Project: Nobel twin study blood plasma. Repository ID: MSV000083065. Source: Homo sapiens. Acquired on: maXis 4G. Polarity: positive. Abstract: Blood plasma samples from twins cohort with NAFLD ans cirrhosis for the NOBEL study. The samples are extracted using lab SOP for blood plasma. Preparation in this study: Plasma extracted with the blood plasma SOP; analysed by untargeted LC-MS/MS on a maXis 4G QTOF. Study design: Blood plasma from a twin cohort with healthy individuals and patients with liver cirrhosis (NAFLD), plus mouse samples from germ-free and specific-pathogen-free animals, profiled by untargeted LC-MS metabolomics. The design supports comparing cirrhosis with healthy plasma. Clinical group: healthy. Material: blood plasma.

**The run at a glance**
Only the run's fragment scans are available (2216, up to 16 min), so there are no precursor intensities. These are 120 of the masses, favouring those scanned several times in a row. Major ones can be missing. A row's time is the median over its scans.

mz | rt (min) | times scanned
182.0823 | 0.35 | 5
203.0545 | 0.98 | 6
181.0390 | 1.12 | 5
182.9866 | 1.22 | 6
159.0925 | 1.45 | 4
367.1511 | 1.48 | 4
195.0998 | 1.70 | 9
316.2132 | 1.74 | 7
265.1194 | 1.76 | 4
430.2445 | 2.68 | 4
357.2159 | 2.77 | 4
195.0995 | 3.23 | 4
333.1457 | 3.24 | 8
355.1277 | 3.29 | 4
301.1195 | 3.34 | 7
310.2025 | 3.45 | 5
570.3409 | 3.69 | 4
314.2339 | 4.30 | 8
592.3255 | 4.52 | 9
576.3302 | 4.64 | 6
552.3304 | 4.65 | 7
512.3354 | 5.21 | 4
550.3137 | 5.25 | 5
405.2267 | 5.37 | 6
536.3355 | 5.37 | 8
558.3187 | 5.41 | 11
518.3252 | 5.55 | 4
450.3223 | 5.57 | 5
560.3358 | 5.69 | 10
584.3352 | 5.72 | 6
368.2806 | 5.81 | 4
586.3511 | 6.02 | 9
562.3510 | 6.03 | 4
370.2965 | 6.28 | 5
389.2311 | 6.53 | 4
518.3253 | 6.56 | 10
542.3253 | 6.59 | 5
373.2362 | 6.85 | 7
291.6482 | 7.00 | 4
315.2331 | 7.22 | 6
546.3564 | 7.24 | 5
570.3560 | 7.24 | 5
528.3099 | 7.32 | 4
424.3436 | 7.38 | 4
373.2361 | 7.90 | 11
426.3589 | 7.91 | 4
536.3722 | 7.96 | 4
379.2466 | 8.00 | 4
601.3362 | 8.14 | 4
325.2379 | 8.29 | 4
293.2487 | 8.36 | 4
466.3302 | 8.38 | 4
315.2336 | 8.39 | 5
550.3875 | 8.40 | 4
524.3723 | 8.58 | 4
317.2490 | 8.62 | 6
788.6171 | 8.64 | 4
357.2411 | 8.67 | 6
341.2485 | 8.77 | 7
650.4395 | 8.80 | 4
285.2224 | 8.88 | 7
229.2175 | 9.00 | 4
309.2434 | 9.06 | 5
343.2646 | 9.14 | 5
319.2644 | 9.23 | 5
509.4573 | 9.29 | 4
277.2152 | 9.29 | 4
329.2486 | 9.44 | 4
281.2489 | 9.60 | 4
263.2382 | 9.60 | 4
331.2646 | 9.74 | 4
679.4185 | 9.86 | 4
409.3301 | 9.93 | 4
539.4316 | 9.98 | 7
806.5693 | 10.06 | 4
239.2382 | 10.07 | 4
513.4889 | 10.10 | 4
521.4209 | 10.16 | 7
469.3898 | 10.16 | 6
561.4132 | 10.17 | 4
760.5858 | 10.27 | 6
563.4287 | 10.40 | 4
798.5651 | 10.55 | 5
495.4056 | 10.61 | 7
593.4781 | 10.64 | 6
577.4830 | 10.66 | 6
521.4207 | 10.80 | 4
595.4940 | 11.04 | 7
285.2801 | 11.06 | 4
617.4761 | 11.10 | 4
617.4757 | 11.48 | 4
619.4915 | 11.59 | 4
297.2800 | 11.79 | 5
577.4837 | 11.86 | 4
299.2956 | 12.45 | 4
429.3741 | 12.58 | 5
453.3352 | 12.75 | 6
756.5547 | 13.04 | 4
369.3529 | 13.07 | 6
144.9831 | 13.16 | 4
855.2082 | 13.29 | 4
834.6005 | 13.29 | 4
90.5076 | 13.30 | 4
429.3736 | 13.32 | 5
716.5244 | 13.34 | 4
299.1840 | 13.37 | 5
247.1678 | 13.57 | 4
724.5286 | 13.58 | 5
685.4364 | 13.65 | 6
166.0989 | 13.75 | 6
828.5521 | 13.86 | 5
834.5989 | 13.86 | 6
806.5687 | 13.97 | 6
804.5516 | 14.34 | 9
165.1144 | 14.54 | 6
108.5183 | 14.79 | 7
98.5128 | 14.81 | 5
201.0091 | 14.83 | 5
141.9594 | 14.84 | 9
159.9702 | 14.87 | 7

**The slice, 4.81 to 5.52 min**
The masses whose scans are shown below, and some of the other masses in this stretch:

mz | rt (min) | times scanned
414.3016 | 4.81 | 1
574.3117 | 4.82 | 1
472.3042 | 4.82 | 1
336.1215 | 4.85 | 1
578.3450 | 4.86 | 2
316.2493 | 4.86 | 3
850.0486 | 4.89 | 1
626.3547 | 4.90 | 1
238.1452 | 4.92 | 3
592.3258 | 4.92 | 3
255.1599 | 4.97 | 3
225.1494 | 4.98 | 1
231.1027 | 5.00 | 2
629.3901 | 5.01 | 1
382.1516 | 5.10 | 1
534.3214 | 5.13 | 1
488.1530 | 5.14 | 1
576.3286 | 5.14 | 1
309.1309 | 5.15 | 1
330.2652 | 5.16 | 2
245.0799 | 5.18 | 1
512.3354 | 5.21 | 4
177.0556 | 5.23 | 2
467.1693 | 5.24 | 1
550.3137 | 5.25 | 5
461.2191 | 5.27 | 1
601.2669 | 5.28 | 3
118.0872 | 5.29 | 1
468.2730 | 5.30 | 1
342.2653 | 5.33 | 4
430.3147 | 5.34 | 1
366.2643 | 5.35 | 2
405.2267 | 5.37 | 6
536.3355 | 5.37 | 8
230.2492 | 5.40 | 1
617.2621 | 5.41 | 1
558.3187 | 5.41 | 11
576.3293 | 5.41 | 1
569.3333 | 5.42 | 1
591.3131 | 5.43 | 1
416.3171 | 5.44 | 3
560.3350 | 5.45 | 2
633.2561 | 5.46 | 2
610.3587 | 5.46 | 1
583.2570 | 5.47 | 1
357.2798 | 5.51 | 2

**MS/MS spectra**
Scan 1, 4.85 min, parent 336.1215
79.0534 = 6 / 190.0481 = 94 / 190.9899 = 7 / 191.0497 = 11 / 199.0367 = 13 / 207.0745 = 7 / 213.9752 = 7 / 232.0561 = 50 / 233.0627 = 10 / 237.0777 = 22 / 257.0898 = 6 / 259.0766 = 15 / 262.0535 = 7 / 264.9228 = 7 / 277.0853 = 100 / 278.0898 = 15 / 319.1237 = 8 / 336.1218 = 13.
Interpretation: C18H17F3NO2+; most likely C18H16F3NO2 as [M+H]+. No structure assigned. A better scan would help confirm this. Confidence 0.77.
Peak assignments: m/z 79.0534 C6H7+; m/z 232.0561 C13H8F2NO+; m/z 277.0853 C16H12F3O+ loss of C2H5NO; m/z 336.1218 precursor

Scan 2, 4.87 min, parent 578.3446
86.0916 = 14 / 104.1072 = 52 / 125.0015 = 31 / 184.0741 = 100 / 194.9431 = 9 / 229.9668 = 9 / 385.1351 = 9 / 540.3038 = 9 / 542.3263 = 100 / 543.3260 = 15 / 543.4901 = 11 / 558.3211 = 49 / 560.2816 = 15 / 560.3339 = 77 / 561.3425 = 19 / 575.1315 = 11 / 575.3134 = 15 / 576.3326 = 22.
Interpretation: Probably PC 20:2;O, C28H52NO9P, as [M+H]+. Confidence 0.72.
Peak assignments: m/z 104.1072 C5H14NO+; m/z 125.0015 C2H6O4P+; m/z 184.0741 C5H15NO4P+; m/z 542.3263 C28H49NO7P+ loss of 2 H2O; m/z 560.3339 C28H51NO8P+ loss of H2O

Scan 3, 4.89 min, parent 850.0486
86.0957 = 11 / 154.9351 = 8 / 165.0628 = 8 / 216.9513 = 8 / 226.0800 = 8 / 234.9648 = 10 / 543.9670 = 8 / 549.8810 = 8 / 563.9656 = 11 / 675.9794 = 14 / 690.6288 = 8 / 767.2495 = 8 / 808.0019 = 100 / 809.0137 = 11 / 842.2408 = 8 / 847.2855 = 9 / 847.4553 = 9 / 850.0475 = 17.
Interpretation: Mass differences fit C3H6 to 808.0019. Small ions: 86.0957 C5H12N+. Formula: undetermined. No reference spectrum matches.

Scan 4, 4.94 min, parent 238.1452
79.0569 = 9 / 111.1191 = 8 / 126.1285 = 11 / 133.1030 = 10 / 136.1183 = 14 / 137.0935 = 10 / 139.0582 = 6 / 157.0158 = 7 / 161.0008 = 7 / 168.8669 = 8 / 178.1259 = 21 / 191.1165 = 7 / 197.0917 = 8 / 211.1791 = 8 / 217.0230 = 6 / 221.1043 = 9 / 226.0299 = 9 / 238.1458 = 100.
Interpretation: Ion formula C13H20NO3+; adduct and structure open. A better scan would help confirm this.

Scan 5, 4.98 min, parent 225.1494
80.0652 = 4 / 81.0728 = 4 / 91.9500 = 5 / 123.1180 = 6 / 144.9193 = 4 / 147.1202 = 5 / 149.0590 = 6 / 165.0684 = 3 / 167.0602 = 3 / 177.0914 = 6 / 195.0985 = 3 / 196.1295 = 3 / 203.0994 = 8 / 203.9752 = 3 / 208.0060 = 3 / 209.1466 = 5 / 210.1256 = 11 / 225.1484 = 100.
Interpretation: Best ion formula, uncertain: C13H21O3+.

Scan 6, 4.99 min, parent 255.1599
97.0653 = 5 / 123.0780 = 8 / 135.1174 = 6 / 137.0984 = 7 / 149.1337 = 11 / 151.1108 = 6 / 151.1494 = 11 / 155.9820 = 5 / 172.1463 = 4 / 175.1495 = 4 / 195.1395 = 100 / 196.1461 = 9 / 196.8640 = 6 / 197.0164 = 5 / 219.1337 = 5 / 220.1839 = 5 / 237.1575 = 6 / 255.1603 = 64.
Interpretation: C14H23O4+; most likely C14H22O4 as [M+H]+. No structure assigned. Confidence 0.74.
Peak assignments: m/z 97.0653 C6H9O+; m/z 135.1174 C10H15+; m/z 149.1337 C11H17+; m/z 151.1494 C11H19+; m/z 175.1495 C13H19+ loss of CH4O4; m/z 195.1395 C12H19O2+ loss of C2H4O2; m/z 255.1603 precursor

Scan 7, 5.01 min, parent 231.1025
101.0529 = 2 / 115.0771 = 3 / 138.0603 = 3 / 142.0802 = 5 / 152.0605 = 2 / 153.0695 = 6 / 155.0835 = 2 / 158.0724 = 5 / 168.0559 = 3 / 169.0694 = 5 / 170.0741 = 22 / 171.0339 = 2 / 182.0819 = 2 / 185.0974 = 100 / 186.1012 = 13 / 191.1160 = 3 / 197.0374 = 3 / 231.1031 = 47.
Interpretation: C14H15O3+; most likely C14H14O3 as [M+H]+. No structure assigned. A better scan would help confirm this. Confidence 0.93.
Peak assignments: m/z 153.0695 C12H9+ loss of C2H6O3; m/z 185.0974 C13H13O+ loss of CH2O2; m/z 231.1031 precursor

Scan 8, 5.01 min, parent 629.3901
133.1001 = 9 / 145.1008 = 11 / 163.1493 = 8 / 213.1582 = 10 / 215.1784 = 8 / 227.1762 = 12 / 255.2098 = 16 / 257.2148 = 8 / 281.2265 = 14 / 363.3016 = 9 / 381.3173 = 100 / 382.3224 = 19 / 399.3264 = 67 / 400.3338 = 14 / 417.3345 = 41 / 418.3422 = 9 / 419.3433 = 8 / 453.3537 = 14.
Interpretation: C33H57O11+; most likely C33H56O11 as [M+H]+. No structure assigned. Confidence 0.80.
Peak assignments: m/z 145.1008 C11H13+; m/z 163.1493 C12H19+; m/z 215.1784 C16H23+; m/z 255.2098 C19H27+; m/z 281.2265 C21H29+; m/z 399.3264 C27H43O2+; m/z 417.3345 C27H45O3+

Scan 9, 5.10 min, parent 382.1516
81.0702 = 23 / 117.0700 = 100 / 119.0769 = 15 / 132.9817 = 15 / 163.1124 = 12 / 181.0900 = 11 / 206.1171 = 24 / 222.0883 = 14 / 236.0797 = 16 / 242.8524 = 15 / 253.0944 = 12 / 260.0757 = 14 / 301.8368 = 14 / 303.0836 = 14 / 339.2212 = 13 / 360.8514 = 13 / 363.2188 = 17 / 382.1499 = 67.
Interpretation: Mass differences fit C6H8O6 to 206.1171. Small ions: 117.0700 C9H9+, 81.0702 C6H9+. Formula: undetermined. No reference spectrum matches.

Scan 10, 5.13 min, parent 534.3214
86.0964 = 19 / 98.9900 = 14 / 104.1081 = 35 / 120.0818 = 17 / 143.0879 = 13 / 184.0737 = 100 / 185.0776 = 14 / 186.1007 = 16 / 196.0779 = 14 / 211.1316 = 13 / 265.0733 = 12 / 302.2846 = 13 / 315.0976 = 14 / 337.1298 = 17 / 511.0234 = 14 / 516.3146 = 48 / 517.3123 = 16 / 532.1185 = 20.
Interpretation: Tentatively the lipid LPC 18:3;O (C26H48NO8P, [M+H]+). Confidence 0.80.
Peak assignments: m/z 86.0964 C5H12N+; m/z 104.1081 C5H14NO+; m/z 120.0818 C8H10N+; m/z 184.0737 C5H15NO4P+; m/z 196.0779 C13H10NO+; m/z 302.2846 C21H36N+; m/z 516.3146 C26H47NO7P+ loss of H2O

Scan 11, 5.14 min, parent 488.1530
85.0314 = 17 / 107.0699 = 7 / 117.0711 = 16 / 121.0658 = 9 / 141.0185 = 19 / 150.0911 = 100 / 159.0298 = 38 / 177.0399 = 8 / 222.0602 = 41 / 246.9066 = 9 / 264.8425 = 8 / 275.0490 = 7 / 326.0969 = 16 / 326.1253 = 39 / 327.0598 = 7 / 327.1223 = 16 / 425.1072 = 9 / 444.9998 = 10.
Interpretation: Small ions: 117.0711 C9H9+, 107.0699 C4H11O3+. Formula: undetermined. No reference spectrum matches.

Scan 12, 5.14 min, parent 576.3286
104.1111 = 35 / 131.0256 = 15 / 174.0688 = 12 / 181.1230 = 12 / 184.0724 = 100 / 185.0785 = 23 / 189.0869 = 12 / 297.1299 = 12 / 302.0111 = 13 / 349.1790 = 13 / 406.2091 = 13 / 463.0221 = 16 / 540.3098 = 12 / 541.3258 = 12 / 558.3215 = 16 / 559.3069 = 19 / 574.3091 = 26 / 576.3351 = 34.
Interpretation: Best ion formula, uncertain: C28H51NO9P+. A better scan would help confirm this. Confidence 0.88.
Peak assignments: m/z 181.1230 C11H17O2+; m/z 297.1299 C22H17O+; m/z 349.1790 C16H30O6P+; m/z 540.3098 C28H47NO7P+ loss of 2 H2O; m/z 558.3215 C28H49NO8P+ loss of H2O; m/z 559.3069 C28H48O9P+ loss of NH3; m/z 576.3351 precursor

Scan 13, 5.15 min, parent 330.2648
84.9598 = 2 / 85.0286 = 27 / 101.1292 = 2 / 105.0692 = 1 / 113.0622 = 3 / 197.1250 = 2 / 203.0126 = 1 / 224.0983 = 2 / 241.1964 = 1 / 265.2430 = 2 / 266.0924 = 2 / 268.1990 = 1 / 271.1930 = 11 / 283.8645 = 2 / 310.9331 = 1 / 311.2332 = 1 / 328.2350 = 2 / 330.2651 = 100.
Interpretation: Best ion formula, uncertain: C18H36NO4+. Confidence 0.90.
Peak assignments: m/z 85.0286 C4H5O2+; m/z 105.0692 C8H9+; m/z 241.1964 C18H25+; m/z 271.1930 C15H27O4+ loss of C3H9N; m/z 330.2651 precursor

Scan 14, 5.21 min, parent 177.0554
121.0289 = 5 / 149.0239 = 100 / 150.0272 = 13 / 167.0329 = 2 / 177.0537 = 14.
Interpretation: [M+H-H2O]+ of C10H10O4; probably Monoethyl phthalate, CCOC(=O)c1ccccc1C(=O)O or a near isomer. Confidence 0.75.
Peak assignments: m/z 121.0289 C7H5O2+ loss of C3H4O; m/z 149.0239 C8H5O3+ loss of C2H4; m/z 177.0537 precursor
Possible structures for C10H10O4 [M+H-H2O]+ (probability): Monoethyl phthalate, CCOC(=O)c1ccccc1C(=O)O (0.45); none of these (0.55)

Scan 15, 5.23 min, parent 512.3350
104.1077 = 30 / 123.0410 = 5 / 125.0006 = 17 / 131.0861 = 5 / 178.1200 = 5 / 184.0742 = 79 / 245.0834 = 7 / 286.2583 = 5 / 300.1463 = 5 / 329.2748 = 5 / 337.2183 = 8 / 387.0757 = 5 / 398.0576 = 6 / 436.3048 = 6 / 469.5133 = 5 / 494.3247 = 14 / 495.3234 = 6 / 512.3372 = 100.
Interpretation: Best ion formula, uncertain: C24H51NO8P+. Confidence 0.81. Class: Glycerophospholipids.
Peak assignments: m/z 104.1077 C5H14NO+; m/z 125.0006 C2H6O4P+; m/z 131.0861 C10H11+; m/z 184.0742 C5H15NO4P+; m/z 494.3247 C24H49NO7P+ loss of H2O; m/z 512.3372 precursor

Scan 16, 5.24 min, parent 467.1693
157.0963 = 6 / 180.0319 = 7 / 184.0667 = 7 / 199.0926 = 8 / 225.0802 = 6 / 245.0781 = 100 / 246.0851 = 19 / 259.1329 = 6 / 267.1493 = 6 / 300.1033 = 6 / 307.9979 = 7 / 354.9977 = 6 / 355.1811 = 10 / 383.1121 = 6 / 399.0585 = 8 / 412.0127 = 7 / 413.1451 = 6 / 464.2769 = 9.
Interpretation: Best ion formula, uncertain: C24H28NaO8+. A better scan would help confirm this. Confidence 0.76.
Peak assignments: m/z 245.0781 C12H14NaO4+

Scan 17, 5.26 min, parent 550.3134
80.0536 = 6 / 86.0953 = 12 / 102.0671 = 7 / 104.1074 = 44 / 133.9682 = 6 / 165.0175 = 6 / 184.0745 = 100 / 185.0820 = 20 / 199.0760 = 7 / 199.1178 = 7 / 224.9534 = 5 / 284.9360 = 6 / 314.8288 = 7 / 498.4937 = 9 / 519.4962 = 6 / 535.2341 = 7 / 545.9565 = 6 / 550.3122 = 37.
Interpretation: Tentatively the lipid PC 18:1;O2 (C26H50NO10P, [M+H-H2O]+). Confidence 0.58.
Peak assignments: m/z 104.1074 C5H14NO+; m/z 165.0175 C8H5O4+; m/z 184.0745 C5H15NO4P+; m/z 185.0820 C9H13O4+; m/z 199.0760 C13H11O2+; m/z 550.3122 precursor

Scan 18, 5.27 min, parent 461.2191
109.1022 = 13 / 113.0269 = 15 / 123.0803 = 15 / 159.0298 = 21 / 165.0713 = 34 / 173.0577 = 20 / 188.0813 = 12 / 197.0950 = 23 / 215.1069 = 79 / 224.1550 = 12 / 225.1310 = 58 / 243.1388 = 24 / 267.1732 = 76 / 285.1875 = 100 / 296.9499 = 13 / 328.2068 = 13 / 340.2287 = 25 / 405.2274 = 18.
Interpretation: Best ion formula, uncertain: C25H33O8+. Confidence 0.81.
Peak assignments: m/z 109.1022 C8H13+; m/z 123.0803 C8H11O+; m/z 159.0298 C6H7O5+; m/z 165.0713 C13H9+; m/z 215.1069 C14H15O2+; m/z 243.1388 C16H19O2+; m/z 267.1732 C19H23O+; m/z 285.1875 C19H25O2+; m/z 405.2274 C23H33O6+ loss of C2O2

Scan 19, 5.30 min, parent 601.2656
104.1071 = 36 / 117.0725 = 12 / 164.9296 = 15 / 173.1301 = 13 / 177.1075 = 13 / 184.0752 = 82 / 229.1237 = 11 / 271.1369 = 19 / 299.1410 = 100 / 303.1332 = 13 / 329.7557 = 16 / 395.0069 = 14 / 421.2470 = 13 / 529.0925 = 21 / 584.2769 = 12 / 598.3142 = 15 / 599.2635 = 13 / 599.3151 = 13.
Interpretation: Small ions: 104.1071 C5H14NO+. Commonly read as 104.1071 (choline), though other structures fit. Formula: undetermined. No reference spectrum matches.

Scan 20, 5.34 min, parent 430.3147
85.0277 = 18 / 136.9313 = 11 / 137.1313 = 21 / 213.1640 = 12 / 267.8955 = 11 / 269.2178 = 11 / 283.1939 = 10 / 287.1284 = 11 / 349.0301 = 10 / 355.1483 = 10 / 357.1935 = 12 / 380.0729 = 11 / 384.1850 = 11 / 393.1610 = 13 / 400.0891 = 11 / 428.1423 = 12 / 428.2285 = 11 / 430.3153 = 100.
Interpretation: Best ion formula, uncertain: C23H44NO6+. A better scan would help confirm this.

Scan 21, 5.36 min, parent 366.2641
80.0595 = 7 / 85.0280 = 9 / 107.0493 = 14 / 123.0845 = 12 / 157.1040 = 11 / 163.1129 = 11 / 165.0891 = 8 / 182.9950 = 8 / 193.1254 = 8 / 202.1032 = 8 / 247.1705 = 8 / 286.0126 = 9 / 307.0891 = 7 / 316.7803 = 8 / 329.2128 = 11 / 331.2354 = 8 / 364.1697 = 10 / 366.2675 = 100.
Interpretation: Best ion formula, uncertain: C21H36NO4+.

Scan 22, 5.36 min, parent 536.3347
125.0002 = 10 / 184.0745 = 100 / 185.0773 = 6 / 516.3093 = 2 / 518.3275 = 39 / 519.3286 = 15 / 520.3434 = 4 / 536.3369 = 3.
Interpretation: C26H51NO8P+; most likely C26H50NO8P as [M+H]+. No structure assigned. Confidence 0.79. Class: Glycerophospholipids.
Peak assignments: m/z 125.0002 C2H6O4P+; m/z 184.0745 C5H15NO4P+; m/z 518.3275 C26H49NO7P+ loss of H2O

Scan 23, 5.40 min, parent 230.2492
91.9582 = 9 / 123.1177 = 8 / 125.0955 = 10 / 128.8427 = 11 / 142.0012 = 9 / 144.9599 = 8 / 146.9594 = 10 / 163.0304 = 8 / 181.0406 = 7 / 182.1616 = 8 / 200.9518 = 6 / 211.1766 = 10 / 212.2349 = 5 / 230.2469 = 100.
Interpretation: Best ion formula, uncertain: C14H32NO+. A better scan would help confirm this.

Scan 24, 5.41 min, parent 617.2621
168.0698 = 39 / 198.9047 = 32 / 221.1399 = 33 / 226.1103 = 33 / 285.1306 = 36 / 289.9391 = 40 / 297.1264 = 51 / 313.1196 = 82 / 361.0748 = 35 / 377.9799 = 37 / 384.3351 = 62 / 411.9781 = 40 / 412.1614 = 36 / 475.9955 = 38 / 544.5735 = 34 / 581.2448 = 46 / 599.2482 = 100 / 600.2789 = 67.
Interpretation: Best ion formula, uncertain: C33H37N4O8+.

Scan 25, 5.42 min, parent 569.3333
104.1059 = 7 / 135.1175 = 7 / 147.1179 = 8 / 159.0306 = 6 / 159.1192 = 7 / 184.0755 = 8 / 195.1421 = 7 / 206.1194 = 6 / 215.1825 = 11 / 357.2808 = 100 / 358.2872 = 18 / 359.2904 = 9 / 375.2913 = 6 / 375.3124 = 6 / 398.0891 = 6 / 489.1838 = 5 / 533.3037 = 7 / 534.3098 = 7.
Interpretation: C30H49O10+; most likely C30H48O10 as [M+H]+. No structure assigned. Confidence 0.83. Class: Steroids and steroid derivatives.
Peak assignments: m/z 135.1175 C10H15+; m/z 147.1179 C11H15+; m/z 159.0306 C6H7O5+; m/z 357.2808 C24H37O2+; m/z 375.2913 C24H39O3+; m/z 375.3124 C21H43O5+
Possible structures for C30H48O10 [M+H]+ (probability): chenodeoxycholoyl-24-O-(beta-glucuronate), CC(CCC(=O)OC1OC(C(=O)O)C(O)C(O)C1O)C1CCC2C3C(O)CC4CC(O)CCC4(C)C3CCC12C (0.05); hyodeoxycholate 6-O-(beta-glucuronate), CC(CCC(=O)O)C1CCC2C3CC(OC4OC(C(=O)O)C(O)C(O)C4O)C4CC(O)CCC4(C)C3CCC12C (0.04); deoxycholoyl-24-O-(beta-glucuronate), CC(CCC(=O)OC1OC(C(=O)O)C(O)C(O)C1O)C1CCC2C3CCC4CC(O)CCC4(C)C3CC(O)C12C (0.03); none of these (0.88)

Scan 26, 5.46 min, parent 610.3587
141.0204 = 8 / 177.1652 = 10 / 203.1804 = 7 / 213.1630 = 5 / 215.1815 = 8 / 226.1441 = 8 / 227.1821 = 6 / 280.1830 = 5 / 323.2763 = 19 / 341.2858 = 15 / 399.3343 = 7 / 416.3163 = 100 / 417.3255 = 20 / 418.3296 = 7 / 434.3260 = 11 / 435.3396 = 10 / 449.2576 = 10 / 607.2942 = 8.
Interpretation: Best ion formula, uncertain: C32H52NO10+. Confidence 0.59.
Peak assignments: m/z 177.1652 C13H21+; m/z 203.1804 C15H23+; m/z 213.1630 C16H21+; m/z 215.1815 C16H23+; m/z 226.1441 C12H20NO3+; m/z 227.1821 C17H23+; m/z 323.2763 C24H35+; m/z 341.2858 C24H37O+; m/z 416.3163 C26H42NO3+; m/z 434.3260 C26H44NO4+; m/z 449.2576 C25H37O7+
Possible structures for C32H51NO10 [M+H]+ (probability): CC(CCC(=O)NCC(=O)O)C1CCC2C3CCC4CC(OC5OC(C(=O)O)C(O)C(O)C5O)CCC4(C)C3CCC12C (0.19); none of these (0.81)

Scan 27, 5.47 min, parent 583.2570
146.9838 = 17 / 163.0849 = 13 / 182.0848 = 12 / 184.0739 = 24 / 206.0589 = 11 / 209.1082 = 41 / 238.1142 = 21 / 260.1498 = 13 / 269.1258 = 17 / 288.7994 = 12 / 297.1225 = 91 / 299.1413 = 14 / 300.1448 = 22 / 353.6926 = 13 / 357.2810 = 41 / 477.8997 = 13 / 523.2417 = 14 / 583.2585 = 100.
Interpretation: Best ion formula, uncertain: C33H35N4O6+. Confidence 0.86.
Peak assignments: m/z 209.1082 C14H13N2+; m/z 260.1498 C12H22NO5+; m/z 269.1258 C11H17N4O4+; m/z 299.1413 C17H19N2O3+; m/z 300.1448 C14H22NO6+; m/z 583.2585 precursor

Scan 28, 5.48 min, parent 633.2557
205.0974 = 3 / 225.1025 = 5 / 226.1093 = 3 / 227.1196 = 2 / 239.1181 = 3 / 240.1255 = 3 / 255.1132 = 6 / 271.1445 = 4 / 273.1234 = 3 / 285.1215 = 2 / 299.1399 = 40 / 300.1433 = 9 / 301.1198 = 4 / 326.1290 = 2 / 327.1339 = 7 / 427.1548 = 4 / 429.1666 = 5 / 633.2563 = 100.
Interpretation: Best ion formula, uncertain: C33H37N4O9+. Confidence 0.66.
Peak assignments: m/z 205.0974 C11H13N2O2+; m/z 225.1025 C14H13N2O+; m/z 226.1093 C11H16NO4+; m/z 227.1196 C14H15N2O+; m/z 239.1181 C15H15N2O+; m/z 240.1255 C12H18NO4+; m/z 255.1132 C15H15N2O2+; m/z 271.1445 C16H19N2O2+; m/z 273.1234 C15H17N2O3+; m/z 299.1399 C17H19N2O3+; m/z 301.1198 C16H17N2O4+; m/z 326.1290 C21H16N3O+; m/z 633.2563 precursor

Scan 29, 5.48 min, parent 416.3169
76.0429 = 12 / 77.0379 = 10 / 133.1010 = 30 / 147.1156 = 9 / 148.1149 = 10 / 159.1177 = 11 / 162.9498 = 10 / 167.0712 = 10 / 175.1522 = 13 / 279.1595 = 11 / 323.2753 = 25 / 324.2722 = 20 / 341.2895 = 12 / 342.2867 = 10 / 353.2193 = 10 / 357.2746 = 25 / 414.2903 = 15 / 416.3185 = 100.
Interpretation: Tentatively Glycolithocholic acid, CC(CCC(=O)NCC(=O)O)C1CCC2C3CCC4CC(O)CCC4(C)C3CCC12C or a related isomer (C26H43NO4, [M+H-H2O]+).

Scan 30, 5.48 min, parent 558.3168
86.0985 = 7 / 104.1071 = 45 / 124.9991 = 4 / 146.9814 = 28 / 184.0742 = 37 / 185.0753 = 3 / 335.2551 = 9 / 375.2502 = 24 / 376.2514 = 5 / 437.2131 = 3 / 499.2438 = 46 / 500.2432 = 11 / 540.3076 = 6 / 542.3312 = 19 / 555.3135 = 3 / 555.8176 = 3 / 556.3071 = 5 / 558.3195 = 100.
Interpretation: Appears at about the same time as scan 22, and together they fit one molecule, C26H50NO8P, as [M+H]+ there and [M+Na]+ here. Probably PC 18:1, C26H50NO8P, as [M+Na]+. Confidence 0.80.
Peak assignments: m/z 104.1071 C5H14NO+; m/z 146.9814 C2H5NaO4P+; m/z 335.2551 C19H36NaO3+; m/z 375.2502 C21H36NaO4+; m/z 499.2438 C23H41NaO8P+ loss of C3H9N; m/z 500.2432 C22H40NNaO8P+ loss of C4H10; m/z 540.3076 C26H48NNaO7P+ loss of H2O; m/z 558.3195 precursor

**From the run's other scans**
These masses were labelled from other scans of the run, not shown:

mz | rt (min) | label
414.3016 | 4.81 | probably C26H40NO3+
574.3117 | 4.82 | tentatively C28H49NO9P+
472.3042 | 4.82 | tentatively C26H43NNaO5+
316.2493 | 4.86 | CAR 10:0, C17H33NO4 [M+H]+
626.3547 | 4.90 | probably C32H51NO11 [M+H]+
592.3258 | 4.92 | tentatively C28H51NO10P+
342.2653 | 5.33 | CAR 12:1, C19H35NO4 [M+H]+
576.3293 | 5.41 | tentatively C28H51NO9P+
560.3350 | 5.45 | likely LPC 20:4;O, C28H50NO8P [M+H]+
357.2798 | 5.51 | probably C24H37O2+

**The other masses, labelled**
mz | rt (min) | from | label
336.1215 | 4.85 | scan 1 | probably C18H16F3NO2 [M+H]+
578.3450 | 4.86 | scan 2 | likely PC 20:2;O, C28H52NO9P [M+H]+
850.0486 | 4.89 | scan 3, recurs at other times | unlabelled (perhaps background, or a peak's tail)
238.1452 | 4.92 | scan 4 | probably C13H20NO3+
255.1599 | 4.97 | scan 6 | probably C14H22O4 [M+H]+
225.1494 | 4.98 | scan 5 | tentatively C13H21O3+
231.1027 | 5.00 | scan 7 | probably C14H14O3 [M+H]+
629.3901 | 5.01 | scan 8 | probably C33H56O11 [M+H]+
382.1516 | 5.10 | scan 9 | unlabelled
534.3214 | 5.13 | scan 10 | tentatively LPC 18:3;O, C26H48NO8P [M+H]+
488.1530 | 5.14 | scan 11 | unlabelled
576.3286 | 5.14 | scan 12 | tentatively C28H51NO9P+
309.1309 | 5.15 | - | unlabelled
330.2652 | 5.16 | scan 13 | tentatively C18H36NO4+
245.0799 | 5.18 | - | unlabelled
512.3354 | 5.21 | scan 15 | tentatively C24H51NO8P+
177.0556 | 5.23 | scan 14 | likely Monoethyl phthalate or an isomer, C10H10O4 [M+H-H2O]+, usually a lab contaminant
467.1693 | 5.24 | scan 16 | tentatively C24H28NaO8+
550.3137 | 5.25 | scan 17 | tentatively PC 18:1;O2, C26H50NO10P [M+H-H2O]+
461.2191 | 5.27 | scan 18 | tentatively C25H33O8+
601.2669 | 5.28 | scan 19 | unlabelled
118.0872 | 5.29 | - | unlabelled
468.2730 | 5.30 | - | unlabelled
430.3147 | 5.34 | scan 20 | tentatively C23H44NO6+
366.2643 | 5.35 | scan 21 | tentatively C21H36NO4+
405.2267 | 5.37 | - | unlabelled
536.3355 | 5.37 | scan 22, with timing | probably [M+H]+ of the molecule that gives 558.3187 (likely PC 18:1)
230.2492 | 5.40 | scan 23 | tentatively C14H32NO+
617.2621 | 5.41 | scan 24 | tentatively C33H37N4O8+
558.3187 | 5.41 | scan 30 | likely PC 18:1, C26H50NO8P [M+Na]+
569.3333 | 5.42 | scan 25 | probably C30H48O10 [M+H]+
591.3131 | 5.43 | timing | probably [M+Na]+ of the molecule that gives 569.3333 (C30H48O10)
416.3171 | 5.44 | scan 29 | tentatively Glycolithocholic acid or an isomer, C26H43NO4 [M+H-H2O]+
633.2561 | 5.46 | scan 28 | tentatively C33H37N4O9+
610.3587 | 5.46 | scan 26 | tentatively C32H52NO10+
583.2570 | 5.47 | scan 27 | tentatively C33H35N4O6+

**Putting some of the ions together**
- At 5.41 min, 2 masses probably come from one molecule, likely PC 18:1 (C26H50NO8P): 558.3187 [M+Na]+ and 536.3355 [M+H]+.
- At 5.42 min, 2 masses probably come from one molecule, C30H48O10: 569.3333 [M+H]+ and 591.3131 [M+Na]+.